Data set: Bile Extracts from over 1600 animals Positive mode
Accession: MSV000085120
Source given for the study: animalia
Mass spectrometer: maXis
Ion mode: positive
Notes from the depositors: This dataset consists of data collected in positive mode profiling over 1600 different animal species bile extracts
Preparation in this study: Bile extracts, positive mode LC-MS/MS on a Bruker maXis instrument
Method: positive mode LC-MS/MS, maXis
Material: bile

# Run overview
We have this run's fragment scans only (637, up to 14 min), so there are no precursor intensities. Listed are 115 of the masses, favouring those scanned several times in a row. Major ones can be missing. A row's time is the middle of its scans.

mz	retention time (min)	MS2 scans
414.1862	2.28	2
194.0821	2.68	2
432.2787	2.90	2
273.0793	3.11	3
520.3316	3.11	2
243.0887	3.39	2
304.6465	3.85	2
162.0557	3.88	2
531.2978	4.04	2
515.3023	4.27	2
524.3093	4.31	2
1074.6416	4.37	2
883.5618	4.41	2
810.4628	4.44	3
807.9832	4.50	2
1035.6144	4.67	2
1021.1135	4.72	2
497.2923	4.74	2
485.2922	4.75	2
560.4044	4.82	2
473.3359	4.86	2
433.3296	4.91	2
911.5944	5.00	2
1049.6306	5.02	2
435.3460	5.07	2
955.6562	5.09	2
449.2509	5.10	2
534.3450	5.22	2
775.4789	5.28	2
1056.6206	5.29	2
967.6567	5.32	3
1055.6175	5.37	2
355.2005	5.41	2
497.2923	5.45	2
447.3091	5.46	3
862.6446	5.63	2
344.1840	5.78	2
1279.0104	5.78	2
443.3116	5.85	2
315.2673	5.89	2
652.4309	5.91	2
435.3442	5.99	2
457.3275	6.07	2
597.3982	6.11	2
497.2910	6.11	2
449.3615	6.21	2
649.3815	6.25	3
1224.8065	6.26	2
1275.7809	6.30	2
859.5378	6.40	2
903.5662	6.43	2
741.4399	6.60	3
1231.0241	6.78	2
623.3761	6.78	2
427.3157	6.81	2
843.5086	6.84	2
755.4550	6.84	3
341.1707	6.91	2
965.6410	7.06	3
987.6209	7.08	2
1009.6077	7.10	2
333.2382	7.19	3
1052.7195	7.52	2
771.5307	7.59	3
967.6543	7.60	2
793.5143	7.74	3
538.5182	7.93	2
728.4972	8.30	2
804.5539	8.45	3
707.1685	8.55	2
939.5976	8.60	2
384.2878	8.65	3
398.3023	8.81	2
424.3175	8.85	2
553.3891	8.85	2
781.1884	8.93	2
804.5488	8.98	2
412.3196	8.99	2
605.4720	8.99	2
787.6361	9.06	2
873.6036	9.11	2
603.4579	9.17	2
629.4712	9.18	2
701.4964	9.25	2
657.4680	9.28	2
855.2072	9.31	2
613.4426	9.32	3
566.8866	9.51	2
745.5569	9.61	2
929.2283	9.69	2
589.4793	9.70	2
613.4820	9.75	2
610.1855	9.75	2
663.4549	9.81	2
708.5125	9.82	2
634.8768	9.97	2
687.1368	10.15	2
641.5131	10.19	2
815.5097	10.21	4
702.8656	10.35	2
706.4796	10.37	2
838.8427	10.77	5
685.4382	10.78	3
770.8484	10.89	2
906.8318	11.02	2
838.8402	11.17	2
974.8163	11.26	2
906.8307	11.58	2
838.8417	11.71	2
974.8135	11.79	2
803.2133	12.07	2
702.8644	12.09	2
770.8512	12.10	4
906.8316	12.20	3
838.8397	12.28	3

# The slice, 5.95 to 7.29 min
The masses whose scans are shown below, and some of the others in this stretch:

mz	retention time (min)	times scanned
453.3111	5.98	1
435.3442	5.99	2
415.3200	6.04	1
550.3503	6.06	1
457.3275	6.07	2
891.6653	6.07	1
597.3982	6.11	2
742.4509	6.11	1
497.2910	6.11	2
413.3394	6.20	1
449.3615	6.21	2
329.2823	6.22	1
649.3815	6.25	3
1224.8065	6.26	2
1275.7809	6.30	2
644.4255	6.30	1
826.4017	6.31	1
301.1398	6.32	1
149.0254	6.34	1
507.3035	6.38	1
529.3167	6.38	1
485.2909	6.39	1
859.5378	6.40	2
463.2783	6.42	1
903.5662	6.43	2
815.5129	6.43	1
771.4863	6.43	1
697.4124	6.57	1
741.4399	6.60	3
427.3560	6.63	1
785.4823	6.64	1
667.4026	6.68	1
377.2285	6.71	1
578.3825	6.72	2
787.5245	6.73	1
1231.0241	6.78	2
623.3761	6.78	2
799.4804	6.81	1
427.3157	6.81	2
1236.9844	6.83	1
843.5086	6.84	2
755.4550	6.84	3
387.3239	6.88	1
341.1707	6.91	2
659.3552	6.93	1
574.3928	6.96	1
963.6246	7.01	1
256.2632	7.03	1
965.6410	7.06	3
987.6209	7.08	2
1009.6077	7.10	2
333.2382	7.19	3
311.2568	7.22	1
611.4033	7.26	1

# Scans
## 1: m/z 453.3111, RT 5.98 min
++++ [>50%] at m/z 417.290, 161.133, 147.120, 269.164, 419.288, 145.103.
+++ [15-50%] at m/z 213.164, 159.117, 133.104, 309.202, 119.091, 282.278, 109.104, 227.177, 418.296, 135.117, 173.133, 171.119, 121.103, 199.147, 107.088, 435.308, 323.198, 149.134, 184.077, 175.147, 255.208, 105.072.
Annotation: Losses from the precursor: 2 H2O to 417.290. Fragments with one fitting formula: 149.134 C11H17+, 121.103 C9H13+, 107.088 C8H11+.

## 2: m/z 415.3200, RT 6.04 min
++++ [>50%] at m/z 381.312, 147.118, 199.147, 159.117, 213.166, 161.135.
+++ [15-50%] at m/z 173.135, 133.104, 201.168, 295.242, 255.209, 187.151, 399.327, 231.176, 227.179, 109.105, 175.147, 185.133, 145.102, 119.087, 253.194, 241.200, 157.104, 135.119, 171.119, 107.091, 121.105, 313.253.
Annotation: Composition C27H43O3+; not identified further. A better scan would help confirm this.

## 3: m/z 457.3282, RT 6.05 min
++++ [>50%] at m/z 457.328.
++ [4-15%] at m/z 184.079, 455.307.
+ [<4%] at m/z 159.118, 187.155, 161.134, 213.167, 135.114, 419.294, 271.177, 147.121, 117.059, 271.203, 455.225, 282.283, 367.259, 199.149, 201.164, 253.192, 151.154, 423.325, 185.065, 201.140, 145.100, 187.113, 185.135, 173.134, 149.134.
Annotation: Composition C29H45O4+; not identified further. A better scan would help confirm this.

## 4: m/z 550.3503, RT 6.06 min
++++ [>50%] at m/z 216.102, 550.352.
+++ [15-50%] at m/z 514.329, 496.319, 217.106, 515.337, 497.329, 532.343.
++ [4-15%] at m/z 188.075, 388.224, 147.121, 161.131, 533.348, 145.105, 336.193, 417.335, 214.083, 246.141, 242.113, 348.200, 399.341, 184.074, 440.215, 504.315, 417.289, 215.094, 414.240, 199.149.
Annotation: Losses from the precursor: H2O to 532.343, 2 H2O to 514.329, 3 H2O to 496.319.

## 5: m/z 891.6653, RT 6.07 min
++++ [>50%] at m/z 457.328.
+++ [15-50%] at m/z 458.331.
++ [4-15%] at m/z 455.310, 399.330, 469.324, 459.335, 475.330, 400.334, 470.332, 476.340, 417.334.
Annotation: Ion formula probably C54H92NaO8+. A better scan would help confirm this.
Peak assignments: 399.330 C27H43O2+; 455.310 C27H44NaO4+; 457.328 C27H46NaO4+

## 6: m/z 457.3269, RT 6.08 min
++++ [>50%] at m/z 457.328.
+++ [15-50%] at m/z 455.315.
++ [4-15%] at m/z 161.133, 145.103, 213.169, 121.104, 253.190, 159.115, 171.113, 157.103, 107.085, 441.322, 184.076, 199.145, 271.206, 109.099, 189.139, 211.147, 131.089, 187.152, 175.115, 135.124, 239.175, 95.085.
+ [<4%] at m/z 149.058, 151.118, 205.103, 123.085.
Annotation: No confident match or formula.

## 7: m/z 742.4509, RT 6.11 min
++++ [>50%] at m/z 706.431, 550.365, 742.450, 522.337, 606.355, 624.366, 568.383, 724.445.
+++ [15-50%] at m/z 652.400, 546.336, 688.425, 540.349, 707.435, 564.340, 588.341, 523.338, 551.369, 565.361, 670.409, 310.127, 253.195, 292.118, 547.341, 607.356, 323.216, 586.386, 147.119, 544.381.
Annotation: Losses from the precursor: H2O to 724.445, 2 H2O to 706.431, 3 H2O to 688.425. Formula candidates: C42H64NO10+ 0.15.

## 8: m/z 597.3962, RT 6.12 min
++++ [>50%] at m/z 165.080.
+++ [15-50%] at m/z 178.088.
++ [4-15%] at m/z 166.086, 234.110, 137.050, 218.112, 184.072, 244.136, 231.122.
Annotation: Ion formula probably C33H57O9+. A better scan would help confirm this. Much of the strong signal is not assigned to this ion.

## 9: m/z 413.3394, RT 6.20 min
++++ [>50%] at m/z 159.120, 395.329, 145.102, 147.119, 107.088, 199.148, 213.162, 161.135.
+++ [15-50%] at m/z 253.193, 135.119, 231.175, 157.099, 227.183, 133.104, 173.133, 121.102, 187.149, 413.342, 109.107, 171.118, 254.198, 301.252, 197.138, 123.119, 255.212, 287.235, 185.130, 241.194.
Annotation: Composition C28H45O2+; not identified further. Likely class: Steroids and steroid derivatives.
Peak assignments: 121.102 C9H13+; 123.119 C9H15+; 135.119 C10H15+; 145.102 C11H13+; 147.119 C11H15+; 171.118 C13H15+; 173.133 C13H17+; 187.149 C14H19+; 199.148 C15H19+; 227.183 C17H23+; 231.175 C16H23O+; 241.194 C18H25+; 255.212 C19H27+; 287.235 C20H31O+; 301.252 C21H33O+; 395.329 C28H43O+ (H2O lost); 413.342 precursor

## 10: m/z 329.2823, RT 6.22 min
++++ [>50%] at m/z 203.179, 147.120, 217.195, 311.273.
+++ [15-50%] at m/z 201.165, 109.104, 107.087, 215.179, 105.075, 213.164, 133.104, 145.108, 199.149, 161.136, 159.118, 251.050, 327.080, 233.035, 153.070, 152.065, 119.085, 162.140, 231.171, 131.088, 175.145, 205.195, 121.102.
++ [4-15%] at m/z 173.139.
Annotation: Ion formula probably C23H37O+.

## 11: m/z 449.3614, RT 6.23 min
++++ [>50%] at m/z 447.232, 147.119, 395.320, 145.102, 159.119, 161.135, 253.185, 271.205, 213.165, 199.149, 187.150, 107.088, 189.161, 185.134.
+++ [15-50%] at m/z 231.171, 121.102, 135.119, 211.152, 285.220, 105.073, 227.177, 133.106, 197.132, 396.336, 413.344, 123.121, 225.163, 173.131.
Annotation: Ion C28H49O4+, likely [M+H]+ of C28H48O4; structure open.

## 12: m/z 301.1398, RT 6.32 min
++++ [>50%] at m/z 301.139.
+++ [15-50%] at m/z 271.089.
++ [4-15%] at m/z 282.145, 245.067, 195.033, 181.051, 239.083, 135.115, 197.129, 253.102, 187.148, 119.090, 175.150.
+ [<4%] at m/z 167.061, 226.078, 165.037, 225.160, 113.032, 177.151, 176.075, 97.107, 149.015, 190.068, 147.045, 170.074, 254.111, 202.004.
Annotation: Ion formula probably C16H22NaO4+. A better scan would help confirm this.

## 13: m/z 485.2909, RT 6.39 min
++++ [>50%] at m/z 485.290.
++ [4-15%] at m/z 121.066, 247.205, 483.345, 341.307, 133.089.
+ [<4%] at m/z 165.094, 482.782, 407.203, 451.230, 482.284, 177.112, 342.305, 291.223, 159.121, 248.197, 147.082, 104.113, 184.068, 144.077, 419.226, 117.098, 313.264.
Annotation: A weak lead: LPG 16:0, C22H45O9P, [M+H]+. A better scan would help confirm this.
Peak assignments: 121.066 C8H9O+; 147.082 C10H11O+; 177.112 C8H17O4+; 247.205 C17H27O+; 341.307 C21H41O3+; 485.290 precursor

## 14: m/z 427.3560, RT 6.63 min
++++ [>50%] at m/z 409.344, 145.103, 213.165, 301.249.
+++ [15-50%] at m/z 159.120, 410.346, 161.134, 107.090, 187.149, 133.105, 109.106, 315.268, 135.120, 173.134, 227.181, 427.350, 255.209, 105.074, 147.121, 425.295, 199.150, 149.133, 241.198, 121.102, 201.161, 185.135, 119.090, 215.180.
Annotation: Formula candidates: C29H47O2+ 0.87; C24H47N2O4+ 0.12. If C29H47O2+: peaks explained: 409.344 C29H45O+, 315.268 C22H35O+, 255.209 C19H27+, 241.198 C18H25+, 227.181 C17H23+, 215.180 C16H23+, 213.165 C16H21+, 199.150 C15H19+, 187.149 C14H19+, 173.134 C13H17+, 161.134 C12H17+, 149.133 C11H17+, 145.103 C11H13+, 121.102 C9H13+.

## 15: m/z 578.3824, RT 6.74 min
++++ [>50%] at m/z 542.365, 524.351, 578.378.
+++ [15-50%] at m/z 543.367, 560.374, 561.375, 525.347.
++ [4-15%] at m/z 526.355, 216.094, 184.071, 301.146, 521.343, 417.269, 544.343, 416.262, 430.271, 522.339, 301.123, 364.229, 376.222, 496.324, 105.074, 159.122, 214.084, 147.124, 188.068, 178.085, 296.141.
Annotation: Losses from the precursor: H2O to 560.374, 2 H2O to 542.365, 3 H2O to 524.351. Fragments with one fitting formula: 147.124 C5H15N4O+.

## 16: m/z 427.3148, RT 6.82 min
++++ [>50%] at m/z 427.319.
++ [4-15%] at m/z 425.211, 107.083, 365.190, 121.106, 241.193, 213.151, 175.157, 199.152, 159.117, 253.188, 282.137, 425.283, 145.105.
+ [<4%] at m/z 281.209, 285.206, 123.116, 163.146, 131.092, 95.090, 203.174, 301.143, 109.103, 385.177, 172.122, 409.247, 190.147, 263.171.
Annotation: Ion formula probably C28H43O3+. A better scan would help confirm this.

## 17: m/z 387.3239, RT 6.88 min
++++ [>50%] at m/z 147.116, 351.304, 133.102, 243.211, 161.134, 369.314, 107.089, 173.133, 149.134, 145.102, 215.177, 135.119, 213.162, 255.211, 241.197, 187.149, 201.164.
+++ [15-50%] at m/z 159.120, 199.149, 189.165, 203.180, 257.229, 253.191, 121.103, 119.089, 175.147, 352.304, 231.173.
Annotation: Formula only (level 4): ion C26H43O2+; adduct uncertain.
Peak assignments: 121.103 C9H13+; 133.102 C10H13+; 135.119 C10H15+; 145.102 C11H13+; 147.116 C11H15+; 149.134 C11H17+; 161.134 C12H17+; 173.133 C13H17+; 187.149 C14H19+; 189.165 C14H21+; 199.149 C15H19+; 201.164 C15H21+; 203.180 C15H23+; 231.173 C16H23O+; 241.197 C18H25+; 243.211 C18H27+; 255.211 C19H27+; 257.229 C19H29+; 351.304 C26H39+ (2 H2O lost); 369.314 C26H41O+ (H2O lost)

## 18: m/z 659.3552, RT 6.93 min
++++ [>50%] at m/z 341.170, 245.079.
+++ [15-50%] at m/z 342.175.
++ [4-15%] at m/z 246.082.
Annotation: Ion formula probably C38H52NaO8+. Another ion of the same compound would help confirm this.

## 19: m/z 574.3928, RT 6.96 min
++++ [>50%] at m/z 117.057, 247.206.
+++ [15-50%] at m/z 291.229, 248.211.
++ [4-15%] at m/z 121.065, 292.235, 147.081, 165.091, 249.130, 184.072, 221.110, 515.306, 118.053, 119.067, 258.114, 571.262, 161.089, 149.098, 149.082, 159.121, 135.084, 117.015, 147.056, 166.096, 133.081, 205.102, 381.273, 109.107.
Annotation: Ion formula probably C30H56NO9+.
Peak assignments: 121.065 C8H9O+; 147.081 C10H11O+; 149.082 C6H13O4+; 149.098 C10H13O+; 165.091 C10H13O2+; 205.102 C16H13+; 247.206 C17H27O+; 249.130 C18H17O+; 258.114 C15H16NO3+

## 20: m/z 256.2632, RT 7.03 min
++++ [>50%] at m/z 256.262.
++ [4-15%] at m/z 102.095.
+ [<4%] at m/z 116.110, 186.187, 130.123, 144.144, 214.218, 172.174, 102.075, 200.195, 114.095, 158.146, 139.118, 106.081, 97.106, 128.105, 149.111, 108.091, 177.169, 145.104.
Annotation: Ion formula probably C16H34NO+. A better scan would help confirm this.

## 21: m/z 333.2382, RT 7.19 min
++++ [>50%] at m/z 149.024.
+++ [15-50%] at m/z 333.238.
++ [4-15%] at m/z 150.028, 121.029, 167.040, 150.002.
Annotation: Ion formula probably C19H34NaO3+. Another ion of the same compound would help confirm this.

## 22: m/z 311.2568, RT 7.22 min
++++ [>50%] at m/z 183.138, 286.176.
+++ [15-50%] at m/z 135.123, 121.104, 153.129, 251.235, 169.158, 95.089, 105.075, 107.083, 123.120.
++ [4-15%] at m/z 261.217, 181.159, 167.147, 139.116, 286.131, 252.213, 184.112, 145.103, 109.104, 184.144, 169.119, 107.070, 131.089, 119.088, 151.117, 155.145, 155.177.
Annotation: Ion formula probably C19H35O3+. Much of the strong signal is not assigned to this ion.

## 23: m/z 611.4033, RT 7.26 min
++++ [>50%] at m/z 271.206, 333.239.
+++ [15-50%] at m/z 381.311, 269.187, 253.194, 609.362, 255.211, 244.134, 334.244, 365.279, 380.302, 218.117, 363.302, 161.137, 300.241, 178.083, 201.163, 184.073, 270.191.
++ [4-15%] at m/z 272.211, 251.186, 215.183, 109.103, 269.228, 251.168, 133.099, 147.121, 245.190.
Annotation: Fragments with one fitting formula: 109.103 C8H13+.

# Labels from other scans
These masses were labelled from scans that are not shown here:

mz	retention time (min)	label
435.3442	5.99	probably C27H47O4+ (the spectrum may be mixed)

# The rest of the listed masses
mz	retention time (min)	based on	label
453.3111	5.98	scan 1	no label
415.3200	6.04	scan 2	probably C27H43O3+
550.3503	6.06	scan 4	no label
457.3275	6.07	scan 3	probably C29H45O4+
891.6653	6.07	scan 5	tentatively C54H92NaO8+
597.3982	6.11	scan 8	tentatively C33H57O9+ (the spectrum may be mixed)
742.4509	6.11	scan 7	no label
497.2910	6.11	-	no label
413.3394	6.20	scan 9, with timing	probably [M+H-2H2O]+ of the molecule that gives 449.3615 (C28H48O4)
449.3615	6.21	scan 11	probably C28H48O4 [M+H]+
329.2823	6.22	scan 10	tentatively C23H37O+
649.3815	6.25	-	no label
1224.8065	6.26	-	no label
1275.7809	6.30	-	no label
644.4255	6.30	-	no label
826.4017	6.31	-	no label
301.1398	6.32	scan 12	tentatively C16H22NaO4+
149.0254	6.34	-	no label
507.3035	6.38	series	likely an ethoxylated polymer, one of a series 44.026 Da apart in neutral mass
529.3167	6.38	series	likely an ethoxylated polymer, one of a series 44.026 Da apart in neutral mass
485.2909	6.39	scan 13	tentatively LPG 16:0, C22H45O9P [M+H]+, though it lies in a PEG-type series
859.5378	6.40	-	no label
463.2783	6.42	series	likely an ethoxylated polymer, one of a series 44.026 Da apart in neutral mass
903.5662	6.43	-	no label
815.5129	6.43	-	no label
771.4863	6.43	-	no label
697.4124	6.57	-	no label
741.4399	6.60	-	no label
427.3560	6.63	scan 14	no label
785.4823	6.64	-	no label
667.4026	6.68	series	likely an ethoxylated polymer, one of a series 44.026 Da apart in neutral mass
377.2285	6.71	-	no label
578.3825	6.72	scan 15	no label
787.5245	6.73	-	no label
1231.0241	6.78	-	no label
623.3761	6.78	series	likely an ethoxylated polymer, one of a series 44.026 Da apart in neutral mass
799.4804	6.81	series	likely an ethoxylated polymer, one of a series 44.026 Da apart in neutral mass
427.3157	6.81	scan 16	tentatively C28H43O3+
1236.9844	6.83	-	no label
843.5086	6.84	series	likely an ethoxylated polymer, one of a series 44.026 Da apart in neutral mass
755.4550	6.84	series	likely an ethoxylated polymer, one of a series 44.026 Da apart in neutral mass
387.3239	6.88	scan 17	C26H43O2+
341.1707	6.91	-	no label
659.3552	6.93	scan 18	tentatively C38H52NaO8+
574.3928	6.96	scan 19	tentatively C30H56NO9+
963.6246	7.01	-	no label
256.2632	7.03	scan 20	tentatively C16H34NO+
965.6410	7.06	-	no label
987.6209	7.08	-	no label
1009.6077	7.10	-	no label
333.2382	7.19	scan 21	tentatively C19H34NaO3+
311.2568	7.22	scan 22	tentatively C19H35O3+ (the spectrum may be mixed)
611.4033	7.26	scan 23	no label

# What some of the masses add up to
- At 6.21 min, 2 masses probably come from one molecule, C28H48O4: 449.3615 [M+H]+ and 413.3394 [M+H-2H2O]+.